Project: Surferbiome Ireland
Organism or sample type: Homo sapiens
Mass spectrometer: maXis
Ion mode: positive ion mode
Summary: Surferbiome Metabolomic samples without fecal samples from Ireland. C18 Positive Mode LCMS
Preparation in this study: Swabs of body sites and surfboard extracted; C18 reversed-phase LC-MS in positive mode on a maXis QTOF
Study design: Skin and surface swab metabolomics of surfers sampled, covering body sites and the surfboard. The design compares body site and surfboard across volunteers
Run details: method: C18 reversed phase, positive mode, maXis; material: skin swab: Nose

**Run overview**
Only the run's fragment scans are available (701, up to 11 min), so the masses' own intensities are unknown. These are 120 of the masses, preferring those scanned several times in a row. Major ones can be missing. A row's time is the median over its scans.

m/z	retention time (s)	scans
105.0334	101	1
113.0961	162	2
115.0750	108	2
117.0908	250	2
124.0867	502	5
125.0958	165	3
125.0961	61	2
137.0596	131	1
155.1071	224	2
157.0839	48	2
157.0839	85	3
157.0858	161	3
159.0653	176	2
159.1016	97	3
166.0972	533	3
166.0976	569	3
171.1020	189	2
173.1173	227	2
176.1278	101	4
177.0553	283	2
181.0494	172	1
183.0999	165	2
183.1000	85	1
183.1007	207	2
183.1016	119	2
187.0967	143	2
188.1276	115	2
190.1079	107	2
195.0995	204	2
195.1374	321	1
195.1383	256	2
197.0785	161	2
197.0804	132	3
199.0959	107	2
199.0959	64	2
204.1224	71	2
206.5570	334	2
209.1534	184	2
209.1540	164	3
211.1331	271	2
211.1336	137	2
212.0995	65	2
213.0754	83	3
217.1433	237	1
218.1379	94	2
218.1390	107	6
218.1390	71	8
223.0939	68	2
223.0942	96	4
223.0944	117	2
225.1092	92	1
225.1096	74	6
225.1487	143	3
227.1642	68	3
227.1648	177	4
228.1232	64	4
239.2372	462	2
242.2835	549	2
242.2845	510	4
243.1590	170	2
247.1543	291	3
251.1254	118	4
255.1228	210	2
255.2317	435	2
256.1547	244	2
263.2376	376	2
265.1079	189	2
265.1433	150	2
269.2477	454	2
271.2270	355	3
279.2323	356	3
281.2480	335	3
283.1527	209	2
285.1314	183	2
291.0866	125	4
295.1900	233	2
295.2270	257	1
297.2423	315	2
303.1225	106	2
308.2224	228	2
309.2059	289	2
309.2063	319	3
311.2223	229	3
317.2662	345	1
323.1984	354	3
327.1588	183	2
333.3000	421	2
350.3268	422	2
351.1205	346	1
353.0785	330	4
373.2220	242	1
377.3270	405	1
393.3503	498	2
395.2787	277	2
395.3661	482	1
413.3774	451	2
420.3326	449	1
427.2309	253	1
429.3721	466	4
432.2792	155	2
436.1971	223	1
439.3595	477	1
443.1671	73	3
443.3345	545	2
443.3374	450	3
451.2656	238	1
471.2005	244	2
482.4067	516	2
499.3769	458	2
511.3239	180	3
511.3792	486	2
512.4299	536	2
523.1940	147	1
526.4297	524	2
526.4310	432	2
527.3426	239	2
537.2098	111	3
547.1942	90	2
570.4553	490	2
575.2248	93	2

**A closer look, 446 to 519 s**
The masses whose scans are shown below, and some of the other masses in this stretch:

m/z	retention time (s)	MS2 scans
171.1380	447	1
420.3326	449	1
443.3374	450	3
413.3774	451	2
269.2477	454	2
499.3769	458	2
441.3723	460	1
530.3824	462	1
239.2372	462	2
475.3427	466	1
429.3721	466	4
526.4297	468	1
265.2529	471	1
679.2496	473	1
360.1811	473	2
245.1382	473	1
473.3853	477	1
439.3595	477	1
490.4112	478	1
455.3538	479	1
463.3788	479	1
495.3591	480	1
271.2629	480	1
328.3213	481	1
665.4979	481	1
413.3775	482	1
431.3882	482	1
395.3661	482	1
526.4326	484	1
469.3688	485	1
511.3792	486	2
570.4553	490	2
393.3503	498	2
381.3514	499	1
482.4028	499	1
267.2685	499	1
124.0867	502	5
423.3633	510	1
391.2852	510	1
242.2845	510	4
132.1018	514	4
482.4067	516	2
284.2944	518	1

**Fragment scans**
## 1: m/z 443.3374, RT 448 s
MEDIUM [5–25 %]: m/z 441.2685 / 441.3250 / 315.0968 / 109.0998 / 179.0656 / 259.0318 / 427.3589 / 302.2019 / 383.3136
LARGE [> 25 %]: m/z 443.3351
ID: Mass differences fit C2H4O2 to 383.3136.

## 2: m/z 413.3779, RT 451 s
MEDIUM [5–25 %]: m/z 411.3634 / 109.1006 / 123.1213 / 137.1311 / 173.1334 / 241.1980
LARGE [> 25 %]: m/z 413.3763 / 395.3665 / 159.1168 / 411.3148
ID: The ion is C29H49O+.

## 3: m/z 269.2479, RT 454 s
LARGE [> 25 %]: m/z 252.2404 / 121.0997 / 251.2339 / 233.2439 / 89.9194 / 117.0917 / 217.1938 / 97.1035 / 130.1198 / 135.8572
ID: Ion formula probably C17H33O2+. Much of the strong signal is not assigned to this ion.

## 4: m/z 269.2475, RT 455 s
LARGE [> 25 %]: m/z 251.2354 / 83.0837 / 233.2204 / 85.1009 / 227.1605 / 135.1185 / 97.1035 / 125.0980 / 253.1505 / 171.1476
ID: The ion is C17H33O2+. Much of the strong signal is not assigned to this ion.

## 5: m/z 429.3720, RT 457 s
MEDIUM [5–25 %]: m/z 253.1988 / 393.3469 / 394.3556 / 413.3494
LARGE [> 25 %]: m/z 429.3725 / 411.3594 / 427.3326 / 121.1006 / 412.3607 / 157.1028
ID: Ion formula probably C29H49O2+. Much of the strong signal is not assigned to this ion.

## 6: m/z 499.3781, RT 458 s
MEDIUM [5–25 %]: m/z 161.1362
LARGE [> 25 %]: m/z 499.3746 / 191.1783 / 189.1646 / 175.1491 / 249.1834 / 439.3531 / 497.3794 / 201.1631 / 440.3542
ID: The ion is C32H51O4+. (p = 0.95).
Peak assignments:
499.3746: C32H51O4+ (precursor)
249.1834: C16H25O2+
201.1631: C15H21+
191.1783: C14H23+
189.1646: C14H21+
175.1491: C13H19+

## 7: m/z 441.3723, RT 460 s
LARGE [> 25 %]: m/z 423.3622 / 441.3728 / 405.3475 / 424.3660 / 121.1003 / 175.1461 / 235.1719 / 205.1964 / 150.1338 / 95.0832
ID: The ion is C30H49O2+. This scan alone may not settle the call.

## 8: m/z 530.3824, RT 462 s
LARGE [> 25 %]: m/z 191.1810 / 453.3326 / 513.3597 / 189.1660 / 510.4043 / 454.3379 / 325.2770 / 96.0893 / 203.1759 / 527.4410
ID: Ion formula probably C32H52NO5+. This scan alone may not settle the call.

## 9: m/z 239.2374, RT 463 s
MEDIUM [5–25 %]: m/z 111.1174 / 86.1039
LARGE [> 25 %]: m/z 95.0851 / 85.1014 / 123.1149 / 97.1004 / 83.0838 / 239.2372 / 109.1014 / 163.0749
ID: Likely formula C16H32O2 ([M+H-H2O]+, ion C16H31O+). This scan alone may not settle the call. (p = 0.85).
Candidates for C16H32O2 [M+H-H2O]+, with the chance of each:
Palmitic acid, CCCCCCCCCCCCCCCC(=O)O 0.42
2,3-dimethyltetradecanoic acid, CCCCCCCCCCCC(C)C(C)C(=O)O 0.03
other 0.55
Peak assignments:
239.2372: C16H31O+ (precursor)
111.1174: C8H15+
109.1014: C8H13+
97.1004: C7H13+
95.0851: C7H11+
85.1014: C6H13+

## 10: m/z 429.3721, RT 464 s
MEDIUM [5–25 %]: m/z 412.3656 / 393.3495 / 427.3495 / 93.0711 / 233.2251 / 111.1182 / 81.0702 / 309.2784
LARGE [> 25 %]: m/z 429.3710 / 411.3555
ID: Ion formula probably C29H49O2+. This scan alone may not settle the call.

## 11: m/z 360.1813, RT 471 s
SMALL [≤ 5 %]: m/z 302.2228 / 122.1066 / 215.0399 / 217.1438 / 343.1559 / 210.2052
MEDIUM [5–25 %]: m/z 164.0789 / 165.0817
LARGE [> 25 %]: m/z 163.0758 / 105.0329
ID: Likely Di(propylene glycol) dibenzoate, CC(COCC(C)OC(=O)c1ccccc1)OC(=O)c1ccccc1 or a close isomer (C20H22O5, [M+NH4]+). This scan alone may not settle the call. (p = 0.79).
Candidates for C20H22O5 [M+NH4]+, with the chance of each:
Di(propylene glycol) dibenzoate, CC(COCC(C)OC(=O)c1ccccc1)OC(=O)c1ccccc1 0.46
2-(2-benzoyloxypropoxy)propyl benzoate, CC(COC(=O)c1ccccc1)OCC(C)OC(=O)c1ccccc1 0.19
2-(1-benzoyloxypropan-2-yloxy)propyl benzoate, CC(COC(=O)c1ccccc1)OC(C)COC(=O)c1ccccc1 0.09
3-(3-benzoyloxypropoxy)propyl benzoate, O=C(OCCCOCCCOC(=O)c1ccccc1)c1ccccc1 0.08
other 0.18
Peak assignments:
163.0758: C10H11O2+
105.0329: C7H5O+

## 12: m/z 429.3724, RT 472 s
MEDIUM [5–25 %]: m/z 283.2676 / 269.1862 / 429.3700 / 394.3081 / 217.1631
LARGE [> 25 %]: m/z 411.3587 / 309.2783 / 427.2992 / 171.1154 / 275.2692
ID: Ion formula probably C29H49O2+. Much of the strong signal is not assigned to this ion.

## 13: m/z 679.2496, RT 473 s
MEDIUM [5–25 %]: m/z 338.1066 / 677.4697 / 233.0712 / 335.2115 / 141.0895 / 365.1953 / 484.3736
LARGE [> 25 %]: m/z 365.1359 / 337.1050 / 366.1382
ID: Ranked ion formulas (unconfirmed): C33H40N2NaO12+, score 0.11.

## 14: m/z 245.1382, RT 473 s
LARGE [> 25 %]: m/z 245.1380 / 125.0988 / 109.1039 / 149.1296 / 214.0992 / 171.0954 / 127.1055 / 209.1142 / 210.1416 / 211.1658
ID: Ion formula probably C12H21O5+. This scan alone may not settle the call. Much of the strong signal is not assigned to this ion.

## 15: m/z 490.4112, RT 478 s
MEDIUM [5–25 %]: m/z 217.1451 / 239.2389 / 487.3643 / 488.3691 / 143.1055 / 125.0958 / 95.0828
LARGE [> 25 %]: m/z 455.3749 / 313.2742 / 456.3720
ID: The ion is C27H56NO6+. This ion alone may not settle the call. (p = 0.91).
Peak assignments:
455.3749: C27H51O5+
313.2742: C19H37O3+
217.1451: C14H19NO+•
125.0958: C8H13O+

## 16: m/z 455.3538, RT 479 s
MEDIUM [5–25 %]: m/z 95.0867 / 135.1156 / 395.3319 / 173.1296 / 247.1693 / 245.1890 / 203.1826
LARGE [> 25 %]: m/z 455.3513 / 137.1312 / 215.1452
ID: The ion is C30H47O3+. This scan alone may not settle the call.

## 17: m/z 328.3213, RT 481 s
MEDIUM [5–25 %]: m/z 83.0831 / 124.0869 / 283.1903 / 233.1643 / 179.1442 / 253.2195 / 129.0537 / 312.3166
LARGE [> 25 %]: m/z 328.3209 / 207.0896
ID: Ion formula probably C20H42NO2+. Much of the strong signal is not assigned to this ion.

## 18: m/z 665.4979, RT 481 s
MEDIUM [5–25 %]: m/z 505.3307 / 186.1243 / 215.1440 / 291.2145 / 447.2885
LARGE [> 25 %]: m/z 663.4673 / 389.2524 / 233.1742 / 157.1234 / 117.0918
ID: Small ions: 117.0918 C6H13O2+.

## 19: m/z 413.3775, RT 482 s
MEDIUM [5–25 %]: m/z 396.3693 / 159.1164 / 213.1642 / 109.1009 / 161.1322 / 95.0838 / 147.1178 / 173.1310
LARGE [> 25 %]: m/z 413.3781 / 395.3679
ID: The ion is C29H49O+. (p = 0.99).
Peak assignments:
413.3781: C29H49O+ (precursor)
395.3679: C29H47+
213.1642: C16H21+
161.1322: C12H17+
159.1164: C12H15+
147.1178: C11H15+
109.1009: C8H13+

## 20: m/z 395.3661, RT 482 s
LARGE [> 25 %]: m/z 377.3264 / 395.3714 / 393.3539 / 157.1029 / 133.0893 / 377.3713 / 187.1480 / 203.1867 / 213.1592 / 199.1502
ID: Unassigned.

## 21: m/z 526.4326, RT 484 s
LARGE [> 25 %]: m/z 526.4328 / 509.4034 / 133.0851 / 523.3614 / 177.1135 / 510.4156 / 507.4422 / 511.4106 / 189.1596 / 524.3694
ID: Mass differences fit NH3 to 509.4034.

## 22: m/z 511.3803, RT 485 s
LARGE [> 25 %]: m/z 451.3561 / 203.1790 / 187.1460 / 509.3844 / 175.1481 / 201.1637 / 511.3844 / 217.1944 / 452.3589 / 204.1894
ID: The ion is C33H51O4+.

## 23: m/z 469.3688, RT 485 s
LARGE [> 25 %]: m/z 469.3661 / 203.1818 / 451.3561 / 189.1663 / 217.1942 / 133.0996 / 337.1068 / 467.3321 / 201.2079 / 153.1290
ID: Ion formula probably C31H49O3+. Much of the strong signal is not assigned to this ion.

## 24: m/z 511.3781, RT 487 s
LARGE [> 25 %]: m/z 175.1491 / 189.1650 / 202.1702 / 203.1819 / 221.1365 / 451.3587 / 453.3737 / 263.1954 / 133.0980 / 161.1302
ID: Ion formula probably C33H51O4+. Much of the strong signal is not assigned to this ion.

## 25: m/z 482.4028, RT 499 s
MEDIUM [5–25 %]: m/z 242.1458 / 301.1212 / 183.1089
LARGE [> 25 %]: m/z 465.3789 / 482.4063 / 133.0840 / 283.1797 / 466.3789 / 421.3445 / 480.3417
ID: No annotation.

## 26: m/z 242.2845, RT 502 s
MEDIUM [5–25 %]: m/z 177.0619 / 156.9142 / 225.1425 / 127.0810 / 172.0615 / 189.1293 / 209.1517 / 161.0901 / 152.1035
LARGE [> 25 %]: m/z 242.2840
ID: Ion formula probably C16H36N+.

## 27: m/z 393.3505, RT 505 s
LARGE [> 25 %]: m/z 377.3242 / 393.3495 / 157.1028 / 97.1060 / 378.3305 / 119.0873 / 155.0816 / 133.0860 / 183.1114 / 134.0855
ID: Unknown.

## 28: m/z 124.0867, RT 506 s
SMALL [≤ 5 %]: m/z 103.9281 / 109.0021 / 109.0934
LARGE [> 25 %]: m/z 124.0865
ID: The ion is C6H10N3+. This scan alone may not settle the call.

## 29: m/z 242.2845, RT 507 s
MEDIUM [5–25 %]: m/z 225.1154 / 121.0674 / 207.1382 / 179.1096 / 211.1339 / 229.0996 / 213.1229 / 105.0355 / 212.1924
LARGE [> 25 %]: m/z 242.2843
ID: Ion formula probably C16H36N+.

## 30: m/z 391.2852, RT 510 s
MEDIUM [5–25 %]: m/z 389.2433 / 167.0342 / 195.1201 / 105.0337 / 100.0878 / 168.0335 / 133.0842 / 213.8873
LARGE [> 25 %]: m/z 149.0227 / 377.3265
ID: Likely formula C24H38O4 ([M+H]+, ion C24H39O4+). (p = 0.72).
Candidates for C24H38O4 [M+H]+, with the chance of each:
Dioctyl Phthalate, CCCCCCCCOC(=O)c1ccccc1C(=O)OCCCCCCCC 0.05
Di-n-2-propylpentylphthalate, CCCC(CCC)COC(=O)c1ccccc1C(=O)OCC(CCC)CCC 0.04
2-hexadecoxycarbonylbenzoic acid, CCCCCCCCCCCCCCCCOC(=O)c1ccccc1C(=O)O 0.03
2-O-octan-3-yl 1-O-octyl benzene-1,2-dicarboxylate, CCCCCCCCOC(=O)c1ccccc1C(=O)OC(CC)CCCCC 0.03
other 0.85
Peak assignments:
167.0342: C8H7O4+
149.0227: C8H5O3+
105.0337: C7H5O+

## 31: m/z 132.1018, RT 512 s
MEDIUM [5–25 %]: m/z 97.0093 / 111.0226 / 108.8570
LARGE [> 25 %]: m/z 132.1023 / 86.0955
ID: Likely formula C6H13NO2 ([M+H]+, ion C6H14NO2+). (p = 0.85).
Candidates for C6H13NO2 [M+H]+, with the chance of each:
Leucine, CC(C)CC(N)C(=O)O 0.26
Isoleucine, CCC(C)C(N)C(=O)O 0.05
other 0.69
Peak assignments:
132.1023: C6H14NO2+ (precursor)
86.0955: C5H12N+

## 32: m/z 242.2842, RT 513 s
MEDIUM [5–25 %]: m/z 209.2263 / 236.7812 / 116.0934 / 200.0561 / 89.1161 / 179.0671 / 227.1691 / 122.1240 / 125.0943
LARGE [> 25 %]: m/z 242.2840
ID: Ion formula probably C16H36N+.

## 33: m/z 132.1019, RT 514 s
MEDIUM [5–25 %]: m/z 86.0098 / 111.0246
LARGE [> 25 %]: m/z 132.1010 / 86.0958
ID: Likely formula C6H13NO2 ([M+H]+, ion C6H14NO2+). (p = 0.95).
Candidates for C6H13NO2 [M+H]+, with the chance of each:
Isoleucine, CCC(C)C(N)C(=O)O 0.26
Leucine, CC(C)CC(N)C(=O)O 0.05
other 0.69
Peak assignments:
132.1010: C6H14NO2+ (precursor)
86.0958: C5H12N+

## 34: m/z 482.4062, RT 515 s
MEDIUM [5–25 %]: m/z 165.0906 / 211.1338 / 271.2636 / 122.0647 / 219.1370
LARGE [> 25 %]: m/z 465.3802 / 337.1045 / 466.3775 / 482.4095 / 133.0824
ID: Ion formula probably C25H56NO7+. This spectrum alone may not be enough to confirm it. Much of the strong signal is not assigned to this ion.

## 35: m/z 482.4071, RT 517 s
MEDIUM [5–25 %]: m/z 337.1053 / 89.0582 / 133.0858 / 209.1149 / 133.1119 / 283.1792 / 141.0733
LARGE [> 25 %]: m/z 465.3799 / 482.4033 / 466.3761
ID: Ion formula probably C25H56NO7+. This spectrum alone may not be enough to confirm it.

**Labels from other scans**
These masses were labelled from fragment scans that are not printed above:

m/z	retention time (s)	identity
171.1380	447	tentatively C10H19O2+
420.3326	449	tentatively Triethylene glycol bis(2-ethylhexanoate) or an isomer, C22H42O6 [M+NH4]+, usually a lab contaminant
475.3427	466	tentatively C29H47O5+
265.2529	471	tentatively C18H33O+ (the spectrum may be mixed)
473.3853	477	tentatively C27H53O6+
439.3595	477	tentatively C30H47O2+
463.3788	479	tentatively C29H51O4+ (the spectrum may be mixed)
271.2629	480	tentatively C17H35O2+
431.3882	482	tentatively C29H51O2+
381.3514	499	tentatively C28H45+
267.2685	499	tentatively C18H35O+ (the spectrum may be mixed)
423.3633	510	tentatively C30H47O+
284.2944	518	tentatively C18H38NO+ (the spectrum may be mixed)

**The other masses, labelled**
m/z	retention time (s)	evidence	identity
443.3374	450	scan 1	unlabelled
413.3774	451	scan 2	probably C29H49O+
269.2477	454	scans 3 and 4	tentatively C17H33O2+ (the spectrum may be mixed)
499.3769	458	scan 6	C32H51O4+
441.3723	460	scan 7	probably C30H49O2+
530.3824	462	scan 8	tentatively C32H52NO5+
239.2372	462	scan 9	probably C16H32O2 [M+H-H2O]+
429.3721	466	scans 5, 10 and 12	tentatively C29H49O2+ (the spectrum may be mixed)
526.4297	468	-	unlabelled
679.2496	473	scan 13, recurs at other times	unlabelled (perhaps background, or a peak's tail)
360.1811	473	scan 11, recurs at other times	likely Di(propylene glycol) dibenzoate or an isomer, C20H22O5 [M+NH4]+, usually a lab contaminant (perhaps background, or a peak's tail)
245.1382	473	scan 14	tentatively C12H21O5+ (the spectrum may be mixed)
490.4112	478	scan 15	probably C27H56NO6+
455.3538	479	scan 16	probably C30H47O3+
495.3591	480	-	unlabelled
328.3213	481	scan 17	tentatively C20H42NO2+ (the spectrum may be mixed)
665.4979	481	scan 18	unlabelled
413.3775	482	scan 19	C29H49O+
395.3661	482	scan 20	unlabelled
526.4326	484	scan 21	unlabelled
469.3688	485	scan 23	tentatively C31H49O3+ (the spectrum may be mixed)
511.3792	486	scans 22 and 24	probably C33H51O4+
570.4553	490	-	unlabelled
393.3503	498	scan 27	unlabelled
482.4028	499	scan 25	unlabelled
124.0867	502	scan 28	probably C6H10N3+
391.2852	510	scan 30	probably C24H38O4 [M+H]+
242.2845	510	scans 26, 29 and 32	tentatively C16H36N+
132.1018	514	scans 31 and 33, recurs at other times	probably C6H13NO2 [M+H]+ (perhaps background, or a peak's tail)
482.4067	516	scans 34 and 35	tentatively C25H56NO7+ (the spectrum may be mixed)